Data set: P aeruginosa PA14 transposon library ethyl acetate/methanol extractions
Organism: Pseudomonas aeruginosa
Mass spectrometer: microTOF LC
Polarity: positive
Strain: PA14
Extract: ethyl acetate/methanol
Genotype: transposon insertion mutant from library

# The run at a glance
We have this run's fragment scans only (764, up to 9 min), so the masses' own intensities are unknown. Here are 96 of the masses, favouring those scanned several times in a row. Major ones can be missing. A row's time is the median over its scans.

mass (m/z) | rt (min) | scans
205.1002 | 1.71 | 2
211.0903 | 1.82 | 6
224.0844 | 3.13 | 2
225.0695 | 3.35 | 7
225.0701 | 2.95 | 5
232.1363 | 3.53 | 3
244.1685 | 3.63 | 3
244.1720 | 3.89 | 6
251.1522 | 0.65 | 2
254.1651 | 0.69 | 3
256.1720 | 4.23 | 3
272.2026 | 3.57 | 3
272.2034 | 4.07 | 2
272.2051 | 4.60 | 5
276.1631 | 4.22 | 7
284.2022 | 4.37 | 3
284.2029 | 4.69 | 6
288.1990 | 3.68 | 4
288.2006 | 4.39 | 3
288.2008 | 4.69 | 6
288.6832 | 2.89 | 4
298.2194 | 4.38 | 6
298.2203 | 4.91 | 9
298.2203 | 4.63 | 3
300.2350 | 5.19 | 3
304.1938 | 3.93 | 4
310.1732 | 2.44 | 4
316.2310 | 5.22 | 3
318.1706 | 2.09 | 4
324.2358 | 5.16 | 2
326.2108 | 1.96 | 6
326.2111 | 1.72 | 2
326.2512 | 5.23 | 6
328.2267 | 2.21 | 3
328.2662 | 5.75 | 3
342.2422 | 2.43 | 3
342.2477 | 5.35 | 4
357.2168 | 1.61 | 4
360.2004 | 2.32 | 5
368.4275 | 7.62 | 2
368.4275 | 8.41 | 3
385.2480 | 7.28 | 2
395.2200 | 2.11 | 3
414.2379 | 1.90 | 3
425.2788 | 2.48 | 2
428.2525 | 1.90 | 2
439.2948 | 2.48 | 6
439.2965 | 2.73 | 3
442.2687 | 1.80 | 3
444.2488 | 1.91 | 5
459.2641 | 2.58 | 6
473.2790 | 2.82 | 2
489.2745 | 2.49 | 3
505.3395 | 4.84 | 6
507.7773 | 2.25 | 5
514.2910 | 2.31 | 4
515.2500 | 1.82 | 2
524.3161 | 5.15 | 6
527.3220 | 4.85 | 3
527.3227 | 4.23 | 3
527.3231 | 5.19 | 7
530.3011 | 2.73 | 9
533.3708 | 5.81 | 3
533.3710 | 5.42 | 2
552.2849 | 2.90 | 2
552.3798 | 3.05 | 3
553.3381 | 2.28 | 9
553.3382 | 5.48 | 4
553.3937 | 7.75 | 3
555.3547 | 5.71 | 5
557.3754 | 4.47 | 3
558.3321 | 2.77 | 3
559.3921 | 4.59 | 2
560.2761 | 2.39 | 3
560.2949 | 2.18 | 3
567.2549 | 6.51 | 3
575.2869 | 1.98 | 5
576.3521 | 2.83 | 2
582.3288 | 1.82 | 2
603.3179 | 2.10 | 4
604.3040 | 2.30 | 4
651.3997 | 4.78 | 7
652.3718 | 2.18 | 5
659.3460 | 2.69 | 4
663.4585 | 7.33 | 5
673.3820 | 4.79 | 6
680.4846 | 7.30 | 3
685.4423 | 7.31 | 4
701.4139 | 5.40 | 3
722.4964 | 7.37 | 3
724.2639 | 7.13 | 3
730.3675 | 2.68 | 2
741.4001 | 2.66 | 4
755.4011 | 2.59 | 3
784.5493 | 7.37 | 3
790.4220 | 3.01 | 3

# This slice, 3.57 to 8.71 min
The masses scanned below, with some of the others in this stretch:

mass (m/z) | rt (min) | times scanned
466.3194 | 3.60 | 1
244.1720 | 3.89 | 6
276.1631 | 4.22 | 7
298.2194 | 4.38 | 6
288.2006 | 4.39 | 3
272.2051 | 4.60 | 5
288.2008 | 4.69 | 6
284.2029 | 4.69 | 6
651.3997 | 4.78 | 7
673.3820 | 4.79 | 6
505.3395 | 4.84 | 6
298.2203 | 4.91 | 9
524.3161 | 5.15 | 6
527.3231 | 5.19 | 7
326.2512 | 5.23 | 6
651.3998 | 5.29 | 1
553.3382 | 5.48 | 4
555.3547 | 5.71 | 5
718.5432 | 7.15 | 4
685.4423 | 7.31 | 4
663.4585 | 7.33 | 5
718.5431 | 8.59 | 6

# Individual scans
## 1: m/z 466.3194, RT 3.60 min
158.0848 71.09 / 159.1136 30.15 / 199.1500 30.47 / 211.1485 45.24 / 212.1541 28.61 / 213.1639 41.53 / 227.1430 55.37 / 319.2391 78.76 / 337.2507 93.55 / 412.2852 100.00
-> glycocholic acid, CC(CCC(=O)NCC(=O)O)C1CCC2C3C(O)CC4CC(O)CCC4(C)C3CC(O)C12C or a close isomer (C26H43NO6, [M+H]+). Class: Steroids and steroid derivatives.
Chance of each structure for C26H43NO6 [M+H]+: glycocholic acid, CC(CCC(=O)NCC(=O)O)C1CCC2C3C(O)CC4CC(O)CCC4(C)C3CC(O)C12C (0.28) | CC(CCC(=O)NCC(=O)O)C1CCC2C3(O)CCC4CC(O)CCC4(C)C3CC(O)C12C (0.12) | CC(CCC(=O)NCC(=O)O)C1C(O)CC2C3C(O)CC4CC(O)CCC4(C)C3CCC21C (in silico) (0.03) | something else (0.57)
Peak assignments: 199.1500 C15H19+ | 211.1485 C16H19+ | 213.1639 C16H21+ | 227.1430 C16H19O+ | 319.2391 C24H31+ | 337.2507 C24H33O+ | 412.2852 C26H38NO3+

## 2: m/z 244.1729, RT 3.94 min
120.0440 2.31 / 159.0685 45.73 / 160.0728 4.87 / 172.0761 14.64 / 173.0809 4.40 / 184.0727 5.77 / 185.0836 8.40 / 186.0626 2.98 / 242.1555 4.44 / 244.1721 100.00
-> HHQ, CCCCCCCc1cc(=O)c2ccccc2[nH]1; C16H21NO, [M+H]+. No standard was run.
Chance of each structure for C16H21NO [M+H]+: HHQ, CCCCCCCc1cc(=O)c2ccccc2[nH]1 (0.95) | something else (0.05)
Peak assignments: 120.0440 C7H6NO+ | 172.0761 C11H10NO+ | 244.1721 C16H22NO+ precursor

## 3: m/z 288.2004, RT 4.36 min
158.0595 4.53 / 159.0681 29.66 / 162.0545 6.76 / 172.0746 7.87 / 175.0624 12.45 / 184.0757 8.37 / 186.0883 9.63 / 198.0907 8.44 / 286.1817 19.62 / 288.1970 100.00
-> Ion formula C18H26NO2+; adduct and structure open. Class: Quinolines and derivatives.
Peak assignments: 158.0595 C10H8NO+ | 162.0545 C9H8NO2+ | 172.0746 C11H10NO+ | 288.1970 C18H26NO2+ precursor

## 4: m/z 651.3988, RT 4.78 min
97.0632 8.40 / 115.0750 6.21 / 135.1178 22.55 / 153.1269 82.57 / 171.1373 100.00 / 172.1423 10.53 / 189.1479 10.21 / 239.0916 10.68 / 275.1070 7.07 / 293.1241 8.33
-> Ion formula C32H59O13+; adduct and structure open.
Peak assignments: 97.0632 C6H9O+ | 115.0750 C6H11O2+ | 135.1178 C10H15+ | 153.1269 C10H17O+ | 171.1373 C10H19O2+ | 189.1479 C10H21O3+ | 239.0916 C12H15O5+ | 275.1070 C19H15O2+ | 293.1241 C12H21O8+

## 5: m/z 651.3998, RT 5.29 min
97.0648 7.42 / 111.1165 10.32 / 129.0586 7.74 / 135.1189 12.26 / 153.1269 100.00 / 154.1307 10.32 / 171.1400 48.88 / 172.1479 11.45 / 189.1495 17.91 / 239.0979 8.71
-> Likely formula C32H58O13 ([M+H]+, ion C32H59O13+). Class: Fatty Acyls.
Chance of each structure for C32H58O13 [M+H]+: Rha-Rha-C10-C10, CCCCCCCC(CC(=O)O)OC(=O)CC(CCCCCCC)OC1OC(C)C(O)C(O)C1OC1OC(C)C(O)C(O)C1O (0.50) | CCCCCCCC(CC(=O)O)OC(=O)CC(CCCCCCC)OC1OC(C)C(O)C(OC2OC(C)C(O)C(O)C2O)C1O (0.08) | something else (0.42)
Peak assignments: 97.0648 C6H9O+ | 111.1165 C8H15+ | 153.1269 C10H17O+ | 171.1400 C10H19O2+ | 189.1495 C10H21O3+

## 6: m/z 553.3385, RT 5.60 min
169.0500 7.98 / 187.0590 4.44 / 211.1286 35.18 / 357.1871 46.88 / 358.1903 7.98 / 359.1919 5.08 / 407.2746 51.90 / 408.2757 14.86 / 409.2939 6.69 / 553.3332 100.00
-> Likely formula C28H50O9 ([M+Na]+, ion C28H50NaO9+).
Chance of each structure for C28H50O9 [M+Na]+: CCCCCCC=CCC(CC(=O)OC(CCCCCCC)CC(=O)O)OC1OC(C)C(O)C(O)C1O (0.12) | CCCCCCCC=CC(CC(=O)O)OC(=O)CC(CCCCCCC)OC1OC(C)C(O)C(O)C1O (in silico) (0.11) | something else (0.77)
Peak assignments: 169.0500 C8H9O4+ | 211.1286 C10H20NaO3+ | 407.2746 C22H40NaO5+ | 553.3332 C28H50NaO9+ precursor

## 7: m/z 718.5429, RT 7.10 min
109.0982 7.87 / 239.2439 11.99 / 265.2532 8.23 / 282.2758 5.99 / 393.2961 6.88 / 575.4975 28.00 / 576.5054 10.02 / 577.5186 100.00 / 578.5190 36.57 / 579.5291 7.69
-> Likely formula C39H76NO8P ([M+H]+, ion C39H77NO8P+). Class: Glycerophospholipids.
Peak assignments: 265.2532 C18H33O+ | 282.2758 C18H36NO+ | 576.5054 C33H71NO4P+ | 577.5186 C37H69O4+

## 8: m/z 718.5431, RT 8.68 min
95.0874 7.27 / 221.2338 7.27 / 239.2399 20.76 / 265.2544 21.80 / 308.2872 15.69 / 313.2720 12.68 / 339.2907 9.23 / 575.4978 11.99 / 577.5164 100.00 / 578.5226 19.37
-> Ion formula C39H77NO8P+; adduct and structure open. Class: Glycerophospholipids.
Peak assignments: 95.0874 C7H11+ | 265.2544 C18H33O+ | 313.2720 C19H37O3+ | 339.2907 C21H39O3+ | 577.5164 C37H69O4+

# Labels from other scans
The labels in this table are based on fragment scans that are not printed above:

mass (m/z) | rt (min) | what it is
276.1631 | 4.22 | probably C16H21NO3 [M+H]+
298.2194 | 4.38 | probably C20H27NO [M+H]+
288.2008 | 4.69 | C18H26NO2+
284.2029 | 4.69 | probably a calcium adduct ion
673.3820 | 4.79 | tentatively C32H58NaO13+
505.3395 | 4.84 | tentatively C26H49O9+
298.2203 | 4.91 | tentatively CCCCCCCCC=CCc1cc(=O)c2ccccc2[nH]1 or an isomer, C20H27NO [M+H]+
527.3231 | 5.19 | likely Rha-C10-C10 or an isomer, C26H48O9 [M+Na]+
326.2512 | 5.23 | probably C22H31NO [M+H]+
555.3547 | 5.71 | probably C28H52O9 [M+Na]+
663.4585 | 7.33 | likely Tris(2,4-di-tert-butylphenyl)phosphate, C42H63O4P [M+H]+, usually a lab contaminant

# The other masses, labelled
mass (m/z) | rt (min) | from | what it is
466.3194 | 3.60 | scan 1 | glycocholic acid or an isomer, C26H43NO6 [M+H]+
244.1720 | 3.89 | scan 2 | HHQ, C16H21NO [M+H]+
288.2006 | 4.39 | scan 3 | C18H26NO2+
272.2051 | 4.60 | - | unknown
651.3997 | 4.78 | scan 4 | C32H59O13+
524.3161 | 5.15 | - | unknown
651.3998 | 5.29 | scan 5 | probably C32H58O13 [M+H]+
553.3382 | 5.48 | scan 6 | probably C28H50O9 [M+Na]+
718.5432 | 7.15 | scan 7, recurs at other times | probably C39H76NO8P [M+H]+ (perhaps background, or a peak's tail)
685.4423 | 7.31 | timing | probably [M+Na]+ of the molecule that gives 663.4585 (likely Tris(2,4-di-tert-butylphenyl)phosphate), usually a lab contaminant
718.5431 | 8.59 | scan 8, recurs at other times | C39H77NO8P+ (perhaps background, or a peak's tail)

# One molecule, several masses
- At 7.33 min, 2 masses probably come from one molecule, likely Tris(2,4-di-tert-butylphenyl)phosphate (C42H63O4P), usually a lab contaminant: 663.4585 [M+H]+ and 685.4423 [M+Na]+.